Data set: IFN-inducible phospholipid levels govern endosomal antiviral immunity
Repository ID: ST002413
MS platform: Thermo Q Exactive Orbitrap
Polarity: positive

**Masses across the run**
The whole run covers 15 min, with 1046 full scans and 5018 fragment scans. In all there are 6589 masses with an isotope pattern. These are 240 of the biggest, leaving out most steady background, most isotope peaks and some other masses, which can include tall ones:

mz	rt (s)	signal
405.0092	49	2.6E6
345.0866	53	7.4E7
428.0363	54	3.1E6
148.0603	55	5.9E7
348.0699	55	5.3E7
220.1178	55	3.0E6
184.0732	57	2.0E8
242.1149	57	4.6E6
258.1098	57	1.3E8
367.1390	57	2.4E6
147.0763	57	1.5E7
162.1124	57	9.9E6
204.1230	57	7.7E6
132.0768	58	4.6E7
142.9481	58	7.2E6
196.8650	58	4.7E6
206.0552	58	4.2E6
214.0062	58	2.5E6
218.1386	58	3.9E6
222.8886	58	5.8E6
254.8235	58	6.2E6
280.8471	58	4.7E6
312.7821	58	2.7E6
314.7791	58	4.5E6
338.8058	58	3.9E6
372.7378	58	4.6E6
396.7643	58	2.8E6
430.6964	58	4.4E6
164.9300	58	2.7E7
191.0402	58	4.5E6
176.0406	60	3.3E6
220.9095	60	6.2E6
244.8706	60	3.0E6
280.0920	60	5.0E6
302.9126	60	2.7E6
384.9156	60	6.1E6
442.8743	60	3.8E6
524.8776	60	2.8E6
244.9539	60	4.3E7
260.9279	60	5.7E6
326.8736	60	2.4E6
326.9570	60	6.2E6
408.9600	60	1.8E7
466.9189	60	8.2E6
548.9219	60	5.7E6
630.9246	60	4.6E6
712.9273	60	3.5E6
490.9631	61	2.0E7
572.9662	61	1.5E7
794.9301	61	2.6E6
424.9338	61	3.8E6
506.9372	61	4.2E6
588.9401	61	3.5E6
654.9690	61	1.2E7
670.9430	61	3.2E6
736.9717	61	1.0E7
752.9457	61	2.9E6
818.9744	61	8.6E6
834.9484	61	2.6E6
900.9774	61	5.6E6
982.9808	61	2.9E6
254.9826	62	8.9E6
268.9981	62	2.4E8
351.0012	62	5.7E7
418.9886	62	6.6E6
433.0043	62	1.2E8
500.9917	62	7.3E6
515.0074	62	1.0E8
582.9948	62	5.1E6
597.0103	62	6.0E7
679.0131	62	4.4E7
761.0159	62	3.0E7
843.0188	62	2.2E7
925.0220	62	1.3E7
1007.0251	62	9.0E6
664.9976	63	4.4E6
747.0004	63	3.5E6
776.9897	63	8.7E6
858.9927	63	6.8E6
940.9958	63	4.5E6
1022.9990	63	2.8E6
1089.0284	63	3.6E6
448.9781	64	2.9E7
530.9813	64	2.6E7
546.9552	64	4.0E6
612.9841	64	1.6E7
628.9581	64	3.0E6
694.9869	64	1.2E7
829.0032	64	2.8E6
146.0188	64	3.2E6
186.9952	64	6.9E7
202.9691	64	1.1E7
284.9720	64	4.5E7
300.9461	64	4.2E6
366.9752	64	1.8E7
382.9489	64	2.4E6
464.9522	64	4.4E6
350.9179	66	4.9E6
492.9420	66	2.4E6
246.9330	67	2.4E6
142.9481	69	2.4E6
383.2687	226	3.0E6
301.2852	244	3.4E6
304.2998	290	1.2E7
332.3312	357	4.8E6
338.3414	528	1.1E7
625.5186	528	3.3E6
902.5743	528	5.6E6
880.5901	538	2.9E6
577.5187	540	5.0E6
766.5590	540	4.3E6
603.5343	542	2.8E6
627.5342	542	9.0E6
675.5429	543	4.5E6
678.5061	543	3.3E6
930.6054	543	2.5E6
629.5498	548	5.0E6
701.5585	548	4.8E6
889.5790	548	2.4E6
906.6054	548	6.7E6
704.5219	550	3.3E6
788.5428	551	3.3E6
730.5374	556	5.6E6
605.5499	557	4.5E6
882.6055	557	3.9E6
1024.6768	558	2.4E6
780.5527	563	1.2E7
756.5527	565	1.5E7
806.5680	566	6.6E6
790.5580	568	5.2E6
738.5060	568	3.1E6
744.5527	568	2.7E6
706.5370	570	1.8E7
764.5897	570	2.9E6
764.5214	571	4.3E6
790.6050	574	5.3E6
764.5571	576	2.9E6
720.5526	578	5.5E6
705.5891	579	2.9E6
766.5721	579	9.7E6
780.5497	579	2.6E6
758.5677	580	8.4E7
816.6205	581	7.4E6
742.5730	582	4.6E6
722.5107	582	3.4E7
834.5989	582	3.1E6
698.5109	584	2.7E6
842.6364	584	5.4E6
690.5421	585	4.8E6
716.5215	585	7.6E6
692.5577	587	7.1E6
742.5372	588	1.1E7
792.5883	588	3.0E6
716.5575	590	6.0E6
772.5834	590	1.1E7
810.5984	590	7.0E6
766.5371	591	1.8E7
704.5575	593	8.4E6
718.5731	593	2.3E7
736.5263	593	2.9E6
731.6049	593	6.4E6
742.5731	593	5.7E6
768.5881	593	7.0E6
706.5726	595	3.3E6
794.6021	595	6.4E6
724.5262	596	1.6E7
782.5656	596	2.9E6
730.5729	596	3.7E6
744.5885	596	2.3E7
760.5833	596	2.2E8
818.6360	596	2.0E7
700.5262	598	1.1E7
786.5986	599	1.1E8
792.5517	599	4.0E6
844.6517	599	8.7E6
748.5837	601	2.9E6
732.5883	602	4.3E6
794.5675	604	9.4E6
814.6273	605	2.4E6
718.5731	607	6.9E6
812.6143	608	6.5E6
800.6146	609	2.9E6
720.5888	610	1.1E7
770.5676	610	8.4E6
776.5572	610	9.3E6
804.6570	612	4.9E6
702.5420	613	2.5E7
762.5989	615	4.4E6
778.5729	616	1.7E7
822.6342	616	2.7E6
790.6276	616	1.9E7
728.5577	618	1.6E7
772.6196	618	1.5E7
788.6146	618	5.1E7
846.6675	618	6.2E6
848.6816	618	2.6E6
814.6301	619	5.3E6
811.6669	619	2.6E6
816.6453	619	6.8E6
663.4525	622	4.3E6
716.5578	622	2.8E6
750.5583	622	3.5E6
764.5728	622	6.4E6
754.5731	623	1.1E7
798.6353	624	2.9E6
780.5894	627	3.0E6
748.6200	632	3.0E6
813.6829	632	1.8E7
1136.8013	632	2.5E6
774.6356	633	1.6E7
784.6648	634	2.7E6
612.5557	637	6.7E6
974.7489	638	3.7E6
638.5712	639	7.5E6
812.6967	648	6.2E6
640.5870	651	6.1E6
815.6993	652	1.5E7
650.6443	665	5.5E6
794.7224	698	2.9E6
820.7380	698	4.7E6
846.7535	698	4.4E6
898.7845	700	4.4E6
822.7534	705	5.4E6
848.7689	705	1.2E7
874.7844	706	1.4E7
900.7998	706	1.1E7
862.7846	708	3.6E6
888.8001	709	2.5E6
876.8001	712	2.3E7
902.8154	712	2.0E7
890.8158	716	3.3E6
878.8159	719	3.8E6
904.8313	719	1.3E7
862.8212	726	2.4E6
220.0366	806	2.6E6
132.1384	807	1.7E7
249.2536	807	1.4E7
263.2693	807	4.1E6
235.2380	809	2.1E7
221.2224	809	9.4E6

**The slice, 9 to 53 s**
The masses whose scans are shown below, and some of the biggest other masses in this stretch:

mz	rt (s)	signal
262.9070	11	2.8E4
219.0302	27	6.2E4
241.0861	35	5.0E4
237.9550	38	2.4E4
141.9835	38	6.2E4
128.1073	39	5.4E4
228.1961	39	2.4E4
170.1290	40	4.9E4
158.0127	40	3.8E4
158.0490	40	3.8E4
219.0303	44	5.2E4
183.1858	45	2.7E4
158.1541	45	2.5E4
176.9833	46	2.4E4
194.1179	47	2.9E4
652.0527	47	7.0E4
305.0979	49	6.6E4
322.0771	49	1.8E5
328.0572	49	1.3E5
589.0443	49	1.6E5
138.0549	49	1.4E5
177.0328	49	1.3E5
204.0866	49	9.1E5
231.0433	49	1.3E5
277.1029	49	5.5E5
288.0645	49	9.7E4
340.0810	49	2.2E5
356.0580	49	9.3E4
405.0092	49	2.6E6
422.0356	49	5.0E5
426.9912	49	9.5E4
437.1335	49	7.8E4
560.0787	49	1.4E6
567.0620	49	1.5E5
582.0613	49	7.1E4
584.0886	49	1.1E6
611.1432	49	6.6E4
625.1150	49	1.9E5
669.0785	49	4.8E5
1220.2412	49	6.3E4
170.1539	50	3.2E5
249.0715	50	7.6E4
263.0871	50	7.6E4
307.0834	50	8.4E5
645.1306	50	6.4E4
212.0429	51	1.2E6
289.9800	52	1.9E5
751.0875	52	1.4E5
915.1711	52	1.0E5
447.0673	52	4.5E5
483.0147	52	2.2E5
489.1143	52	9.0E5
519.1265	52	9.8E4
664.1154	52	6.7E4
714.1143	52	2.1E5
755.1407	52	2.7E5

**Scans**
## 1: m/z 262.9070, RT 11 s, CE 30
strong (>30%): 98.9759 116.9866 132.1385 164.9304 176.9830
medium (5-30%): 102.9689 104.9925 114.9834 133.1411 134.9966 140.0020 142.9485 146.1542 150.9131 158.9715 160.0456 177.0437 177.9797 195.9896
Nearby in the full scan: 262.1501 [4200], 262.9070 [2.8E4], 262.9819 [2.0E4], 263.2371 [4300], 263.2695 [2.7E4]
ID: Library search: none. No confident formula. Mass differences fit H3PO4 to 164.9304. The spectrum may be mixed.

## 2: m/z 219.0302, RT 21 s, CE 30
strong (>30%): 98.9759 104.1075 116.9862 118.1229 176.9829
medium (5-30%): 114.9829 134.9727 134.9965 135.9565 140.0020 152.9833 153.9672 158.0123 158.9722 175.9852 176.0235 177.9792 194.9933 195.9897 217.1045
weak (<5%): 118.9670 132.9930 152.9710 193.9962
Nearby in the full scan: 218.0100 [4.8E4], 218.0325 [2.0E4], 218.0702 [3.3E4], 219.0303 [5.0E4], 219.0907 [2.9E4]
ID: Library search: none. No confident formula. The spectrum may be mixed.

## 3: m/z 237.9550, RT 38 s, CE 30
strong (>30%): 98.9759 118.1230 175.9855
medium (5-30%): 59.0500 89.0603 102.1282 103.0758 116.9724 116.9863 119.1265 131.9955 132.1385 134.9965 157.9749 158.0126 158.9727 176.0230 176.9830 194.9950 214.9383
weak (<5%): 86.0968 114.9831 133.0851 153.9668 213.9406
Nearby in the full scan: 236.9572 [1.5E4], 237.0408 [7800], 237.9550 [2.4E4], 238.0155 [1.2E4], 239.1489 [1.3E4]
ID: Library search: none. No confident formula. The spectrum may be mixed.

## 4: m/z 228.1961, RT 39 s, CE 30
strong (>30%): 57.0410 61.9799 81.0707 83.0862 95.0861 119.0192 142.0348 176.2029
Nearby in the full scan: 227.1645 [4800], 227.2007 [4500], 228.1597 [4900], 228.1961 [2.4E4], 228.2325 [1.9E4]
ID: Ion formula probably C13H26NO2+. The spectrum may be mixed.

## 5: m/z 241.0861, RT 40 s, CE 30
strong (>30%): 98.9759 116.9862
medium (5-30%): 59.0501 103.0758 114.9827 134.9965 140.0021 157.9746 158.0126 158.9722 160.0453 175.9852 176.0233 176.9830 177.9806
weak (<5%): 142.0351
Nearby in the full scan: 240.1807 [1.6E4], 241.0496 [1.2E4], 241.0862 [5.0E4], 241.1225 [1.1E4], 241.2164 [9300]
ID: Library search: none. No confident formula. Fragments with one fitting formula: 103.0758 C5H11O2+, 59.0501 C3H7O+. The spectrum may be mixed.

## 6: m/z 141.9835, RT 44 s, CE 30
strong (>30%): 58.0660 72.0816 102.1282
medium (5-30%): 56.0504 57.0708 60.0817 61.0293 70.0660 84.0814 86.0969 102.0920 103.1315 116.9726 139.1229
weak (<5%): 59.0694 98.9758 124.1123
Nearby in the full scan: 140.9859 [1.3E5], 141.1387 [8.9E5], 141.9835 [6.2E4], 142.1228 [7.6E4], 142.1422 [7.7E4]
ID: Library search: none. No confident formula. The spectrum may be mixed.

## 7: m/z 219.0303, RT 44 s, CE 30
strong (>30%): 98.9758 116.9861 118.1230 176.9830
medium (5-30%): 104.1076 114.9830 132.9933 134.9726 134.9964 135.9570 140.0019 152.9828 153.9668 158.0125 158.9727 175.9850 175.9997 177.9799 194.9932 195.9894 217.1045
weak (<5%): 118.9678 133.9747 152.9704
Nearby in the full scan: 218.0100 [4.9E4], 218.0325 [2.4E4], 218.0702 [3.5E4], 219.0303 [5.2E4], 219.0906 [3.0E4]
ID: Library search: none. No confident formula. Mass differences fit C3H6 to 176.9830. The spectrum may be mixed.

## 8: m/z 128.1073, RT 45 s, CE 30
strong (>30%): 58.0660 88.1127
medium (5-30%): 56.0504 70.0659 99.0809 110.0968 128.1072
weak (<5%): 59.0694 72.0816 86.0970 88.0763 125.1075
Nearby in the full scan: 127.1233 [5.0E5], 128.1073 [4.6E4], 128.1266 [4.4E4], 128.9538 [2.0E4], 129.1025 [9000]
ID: Likely formula C7H13NO ([M+H]+, ion C7H14NO+). (p = 0.86) The spectrum may be mixed.
Fragment ions: 56.0504 = C3H6N+ loss of C4H8O; 58.0660 = C3H8N+ loss of C4H6O; 70.0659 = C4H8N+ loss of C3H6O; 72.0816 = C4H10N+ loss of C3H4O; 86.0970 = C5H12N+ loss of C2H2O; 88.0763 = C4H10NO+ loss of C3H4; 99.0809 = C6H11O+ loss of CH3N; 110.0968 = C7H12N+ loss of H2O; 128.1072 = C7H14NO+ precursor

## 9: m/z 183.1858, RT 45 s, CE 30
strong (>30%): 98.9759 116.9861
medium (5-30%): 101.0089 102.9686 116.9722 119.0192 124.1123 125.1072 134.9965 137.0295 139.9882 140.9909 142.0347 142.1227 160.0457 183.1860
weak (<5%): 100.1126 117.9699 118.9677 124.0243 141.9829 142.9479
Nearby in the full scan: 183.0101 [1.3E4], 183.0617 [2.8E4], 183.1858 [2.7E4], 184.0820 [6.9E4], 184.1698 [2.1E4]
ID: Ion formula probably C11H23N2+. The call may need more than this one scan. Much of the strong signal is not assigned to this ion. The spectrum may be mixed.

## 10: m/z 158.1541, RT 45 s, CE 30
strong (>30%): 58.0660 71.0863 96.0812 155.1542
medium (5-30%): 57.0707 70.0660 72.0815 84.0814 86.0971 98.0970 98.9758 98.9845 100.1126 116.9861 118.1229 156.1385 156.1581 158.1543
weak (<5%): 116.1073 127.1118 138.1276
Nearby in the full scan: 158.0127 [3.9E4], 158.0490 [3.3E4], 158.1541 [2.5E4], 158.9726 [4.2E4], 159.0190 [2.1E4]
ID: Likely formula C9H19NO ([M+H]+, ion C9H20NO+). The spectrum may be mixed.

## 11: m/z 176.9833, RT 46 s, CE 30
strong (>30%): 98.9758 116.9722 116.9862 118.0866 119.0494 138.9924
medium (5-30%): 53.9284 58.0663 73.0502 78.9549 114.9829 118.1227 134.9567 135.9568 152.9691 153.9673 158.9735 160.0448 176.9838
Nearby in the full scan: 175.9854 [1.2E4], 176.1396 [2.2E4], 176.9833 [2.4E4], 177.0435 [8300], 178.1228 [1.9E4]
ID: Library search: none. No confident formula. The spectrum may be mixed.

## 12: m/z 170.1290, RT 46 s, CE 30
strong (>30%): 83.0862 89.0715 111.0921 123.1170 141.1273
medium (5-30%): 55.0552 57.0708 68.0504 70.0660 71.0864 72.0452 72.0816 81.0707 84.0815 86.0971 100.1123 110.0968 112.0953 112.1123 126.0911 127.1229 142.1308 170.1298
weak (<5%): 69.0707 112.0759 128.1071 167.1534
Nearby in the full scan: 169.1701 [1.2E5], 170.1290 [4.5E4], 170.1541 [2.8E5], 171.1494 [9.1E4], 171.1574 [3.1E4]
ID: Ion formula probably C8H16N3O+. (p = 0.59) The spectrum may be mixed.
Fragment ions: 55.0552 = C4H7+; 57.0708 = C4H9+; 68.0504 = C4H6N+; 69.0707 = C5H9+; 70.0660 = C4H8N+; 71.0864 = C5H11+ loss of C3H5N3O; 72.0452 = C3H6NO+ loss of C5H10N2; 72.0816 = C4H10N+ loss of C4H6N2O; 81.0707 = C6H9+ loss of C2H7N3O; 83.0862 = C6H11+ loss of C2H5N3O; 84.0815 = C5H10N+ loss of C3H6N2O; 86.0971 = C5H12N+ loss of C3H4N2O; 89.0715 = C3H9N2O+ loss of C5H7N; 100.1123 = C6H14N+ loss of C2H2N2O; 110.0968 = C7H12N+ loss of CH4N2O; 111.0921 = C6H11N2+ loss of C2H5NO; 112.0759 = C6H10NO+ loss of C2H6N2; 112.1123 = C7H14N+ loss of CH2N2O; 126.0911 = C7H12NO+ loss of CH4N2; 127.1229 = C7H15N2+ loss of HNCO; 128.1071 = C7H14NO+ loss of CH2N2; 170.1298 = C8H16N3O+ precursor

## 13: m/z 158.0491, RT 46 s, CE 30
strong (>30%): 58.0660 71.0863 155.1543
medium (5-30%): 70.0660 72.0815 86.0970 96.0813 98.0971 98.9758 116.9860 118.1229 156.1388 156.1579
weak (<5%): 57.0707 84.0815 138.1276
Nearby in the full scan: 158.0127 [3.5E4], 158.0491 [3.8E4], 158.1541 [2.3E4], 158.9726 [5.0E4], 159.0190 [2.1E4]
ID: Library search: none. No confident formula. Fragments with one fitting formula: 70.0660 C4H8N+. The spectrum may be mixed.

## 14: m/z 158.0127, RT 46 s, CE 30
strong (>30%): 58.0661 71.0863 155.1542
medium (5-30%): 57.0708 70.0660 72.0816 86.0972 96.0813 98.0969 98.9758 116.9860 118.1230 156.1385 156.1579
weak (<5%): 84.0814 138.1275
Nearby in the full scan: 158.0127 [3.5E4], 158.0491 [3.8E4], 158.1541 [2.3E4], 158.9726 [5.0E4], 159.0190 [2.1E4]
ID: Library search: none. No confident formula. The spectrum may be mixed.

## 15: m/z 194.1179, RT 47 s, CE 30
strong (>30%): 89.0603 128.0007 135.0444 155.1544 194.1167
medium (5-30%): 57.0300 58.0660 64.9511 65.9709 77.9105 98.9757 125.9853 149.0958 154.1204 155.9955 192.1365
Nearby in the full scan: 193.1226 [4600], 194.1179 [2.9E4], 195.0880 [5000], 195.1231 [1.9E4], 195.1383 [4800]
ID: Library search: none. No confident formula. Mass differences fit C3H9N to 135.0444. Fragments with one fitting formula: 89.0603 C4H9O2+, 58.0660 C3H8N+.

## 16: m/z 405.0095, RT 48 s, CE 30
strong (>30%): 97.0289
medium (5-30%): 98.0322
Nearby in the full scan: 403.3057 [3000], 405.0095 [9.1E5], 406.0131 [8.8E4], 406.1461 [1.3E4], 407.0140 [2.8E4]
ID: Level 2: Uridine 5'-diphosphate | C9H14N2O12P2 | [M+H]+ | n1(C2OC(COP(=O)(O)OP(=O)(O)O)C(O)C2O)ccc(=O)[nH]c1=O.
Fragment ions: 97.0289 = C5H5O2+

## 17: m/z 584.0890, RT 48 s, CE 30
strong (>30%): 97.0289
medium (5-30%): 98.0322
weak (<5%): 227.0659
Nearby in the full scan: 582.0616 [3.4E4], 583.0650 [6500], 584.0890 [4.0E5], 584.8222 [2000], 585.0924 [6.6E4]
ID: Tentatively Uridine diphosphate glucose, O=c1nc(O)ccn1C1OC(COP(=O)(O)OP(=O)(O)OC2OC(CO)C(O)C(O)C2O)C(O)C1O or a related isomer (C15H24N2O17P2, [M+NH4]+). (p = 0.59).
Fragment ions: 97.0289 = C5H5O2+

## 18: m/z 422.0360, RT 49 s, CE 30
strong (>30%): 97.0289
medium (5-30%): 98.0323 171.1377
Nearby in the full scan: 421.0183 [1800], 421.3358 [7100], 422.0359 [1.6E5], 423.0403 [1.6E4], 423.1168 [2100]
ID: Elutes with scan 16, and the two masses fit one molecule, C9H14N2O12P2, as [M+H]+ there and [M+NH4]+ here. [M+NH4]+ of C9H14N2O12P2, probably Uridine 5'-diphosphate, O=c1ccn(C2OC(COP(=O)(O)OP(=O)(O)O)C(O)C2O)c(=O)[nH]1. (p = 0.87). Likely class: Pyrimidine nucleotides.
Possible structures for C9H14N2O12P2 [M+NH4]+ (probability): Uridine 5'-diphosphate, O=c1ccn(C2OC(COP(=O)(O)OP(=O)(O)O)C(O)C2O)c(=O)[nH]1 (0.87); other (0.13)
Fragment ions: 97.0289 = C5H5O2+

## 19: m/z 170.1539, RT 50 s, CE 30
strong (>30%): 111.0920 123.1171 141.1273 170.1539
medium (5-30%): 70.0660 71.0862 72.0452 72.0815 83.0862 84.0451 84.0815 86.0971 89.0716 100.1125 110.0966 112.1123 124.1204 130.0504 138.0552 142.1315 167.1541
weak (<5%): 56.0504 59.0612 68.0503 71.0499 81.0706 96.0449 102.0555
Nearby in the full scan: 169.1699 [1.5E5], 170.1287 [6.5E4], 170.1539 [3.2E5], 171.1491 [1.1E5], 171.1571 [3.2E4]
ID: Likely formula C10H19NO ([M+H]+, ion C10H20NO+). (p = 0.80).
Fragment ions: 56.0504 = C3H6N+; 68.0503 = C4H6N+; 70.0660 = C4H8N+; 71.0499 = C4H7O+ loss of C6H13N; 71.0862 = C5H11+ loss of C5H9NO; 72.0452 = C3H6NO+ loss of C7H14; 72.0815 = C4H10N+ loss of C6H10O; 81.0706 = C6H9+ loss of C4H11NO; 83.0862 = C6H11+ loss of C4H9NO; 84.0451 = C4H6NO+ loss of C6H14; 84.0815 = C5H10N+ loss of C5H10O; 86.0971 = C5H12N+ loss of C5H8O; 100.1125 = C6H14N+ loss of C4H6O; 110.0966 = C7H12N+ loss of C3H8O; 112.1123 = C7H14N+ loss of C3H6O; 123.1171 = C9H15+ loss of CH5NO; 141.1273 = C9H17O+ loss of CH3N; 170.1539 = C10H20NO+ precursor

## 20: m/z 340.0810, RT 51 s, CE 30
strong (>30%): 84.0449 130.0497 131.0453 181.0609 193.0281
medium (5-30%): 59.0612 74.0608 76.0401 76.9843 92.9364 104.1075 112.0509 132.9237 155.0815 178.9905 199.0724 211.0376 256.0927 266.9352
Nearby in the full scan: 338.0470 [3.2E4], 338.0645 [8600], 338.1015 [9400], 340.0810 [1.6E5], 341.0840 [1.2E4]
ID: [M+H]+ of C10H17N3O8S; probably NC(CCC(=O)NC(CS(=O)O)C(=O)NCC(=O)O)C(=O)O or a near isomer. (p = 0.70).
Fragment ions: 59.0612 = C2H7N2+; 74.0608 = C3H8NO+; 76.0401 = C2H6NO2+; 84.0449 = C4H6NO+; 104.1075 = C5H14NO+; 112.0509 = C4H6N3O+; 130.0497 = C5H8NO3+; 131.0453 = C4H7N2O3+; 155.0815 = C7H11N2O2+; 181.0609 = C8H9N2O3+; 193.0281 = C5H9N2O4S+; 199.0724 = C8H11N2O4+; 256.0927 = C10H14N3O5+

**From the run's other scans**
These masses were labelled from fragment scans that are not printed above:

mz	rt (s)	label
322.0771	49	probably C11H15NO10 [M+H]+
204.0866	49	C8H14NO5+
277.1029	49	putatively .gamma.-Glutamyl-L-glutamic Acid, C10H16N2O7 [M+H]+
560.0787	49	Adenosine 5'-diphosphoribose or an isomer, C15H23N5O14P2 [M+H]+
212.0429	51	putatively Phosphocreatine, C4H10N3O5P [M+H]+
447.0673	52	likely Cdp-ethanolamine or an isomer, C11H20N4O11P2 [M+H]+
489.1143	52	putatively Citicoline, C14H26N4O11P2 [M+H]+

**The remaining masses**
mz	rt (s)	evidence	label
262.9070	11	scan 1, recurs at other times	unlabelled (perhaps background, or a peak's tail)
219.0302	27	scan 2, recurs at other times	unlabelled (perhaps background, or a peak's tail)
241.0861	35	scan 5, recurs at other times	unlabelled (perhaps background, or a peak's tail)
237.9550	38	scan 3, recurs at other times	unlabelled (perhaps background, or a peak's tail)
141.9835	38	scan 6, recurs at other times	unlabelled (perhaps background, or a peak's tail)
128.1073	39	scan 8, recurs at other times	probably C7H13NO [M+H]+ (the spectrum may be mixed) (perhaps background, or a peak's tail)
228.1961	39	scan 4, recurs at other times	tentatively C13H26NO2+ (the spectrum may be mixed) (perhaps background, or a peak's tail)
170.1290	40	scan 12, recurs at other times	tentatively C8H16N3O+ (the spectrum may be mixed) (perhaps background, or a peak's tail)
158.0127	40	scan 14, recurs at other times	unlabelled (perhaps background, or a peak's tail)
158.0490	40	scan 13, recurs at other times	unlabelled (perhaps background, or a peak's tail)
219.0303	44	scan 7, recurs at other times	unlabelled (perhaps background, or a peak's tail)
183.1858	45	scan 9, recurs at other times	tentatively C11H23N2+ (the spectrum may be mixed) (perhaps background, or a peak's tail)
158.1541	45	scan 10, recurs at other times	probably C9H19NO [M+H]+ (the spectrum may be mixed) (perhaps background, or a peak's tail)
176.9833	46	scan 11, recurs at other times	unlabelled (perhaps background, or a peak's tail)
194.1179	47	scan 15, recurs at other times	unlabelled (perhaps background, or a peak's tail)
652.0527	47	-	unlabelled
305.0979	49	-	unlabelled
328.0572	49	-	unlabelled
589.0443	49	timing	probably [M+Na]+ of the molecule that gives 584.0886 (tentatively Uridine diphosphate glucose or an isomer)
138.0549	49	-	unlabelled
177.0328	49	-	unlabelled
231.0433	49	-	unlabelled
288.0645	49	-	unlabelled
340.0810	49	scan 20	likely NC(CCC(=O)NC(CS(=O)O)C(=O)NCC(=O)O)C(=O)O or an isomer, C10H17N3O8S [M+H]+
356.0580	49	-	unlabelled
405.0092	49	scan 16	putatively Uridine 5'-diphosphate, C9H14N2O12P2 [M+H]+
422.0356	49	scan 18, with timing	probably [M+NH4]+ of the molecule that gives 405.0092 (putatively Uridine 5'-diphosphate)
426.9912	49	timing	probably [M+Na]+ of the molecule that gives 405.0092 (putatively Uridine 5'-diphosphate)
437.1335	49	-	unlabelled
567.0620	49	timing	probably [M+H]+ of the molecule that gives 584.0886 (tentatively Uridine diphosphate glucose or an isomer)
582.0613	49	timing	probably [M+Na]+ of the molecule that gives 560.0787 (Adenosine 5'-diphosphoribose or an isomer)
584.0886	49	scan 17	tentatively Uridine diphosphate glucose or an isomer, C15H24N2O17P2 [M+NH4]+
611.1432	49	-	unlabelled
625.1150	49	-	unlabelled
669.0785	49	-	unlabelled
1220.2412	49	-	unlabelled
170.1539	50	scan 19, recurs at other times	probably C10H19NO [M+H]+ (perhaps background, or a peak's tail)
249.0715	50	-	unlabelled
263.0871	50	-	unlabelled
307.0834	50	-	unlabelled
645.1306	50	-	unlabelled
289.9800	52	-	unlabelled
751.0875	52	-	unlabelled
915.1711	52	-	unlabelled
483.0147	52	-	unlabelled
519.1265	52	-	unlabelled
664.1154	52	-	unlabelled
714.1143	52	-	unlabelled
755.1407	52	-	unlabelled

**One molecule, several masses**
- At 49 s, 3 masses probably come from one molecule, putatively Uridine 5'-diphosphate (C9H14N2O12P2): 405.0092 [M+H]+, 426.9912 [M+Na]+ and 422.0356 [M+NH4]+.
- At 49 s, 2 masses probably come from one molecule, Adenosine 5'-diphosphoribose or an isomer (C15H23N5O14P2): 560.0787 [M+H]+ and 582.0613 [M+Na]+.
- At 49 s, 3 masses probably come from one molecule, tentatively Uridine diphosphate glucose or an isomer (C15H24N2O17P2): 584.0886 [M+NH4]+, 567.0620 [M+H]+ and 589.0443 [M+Na]+.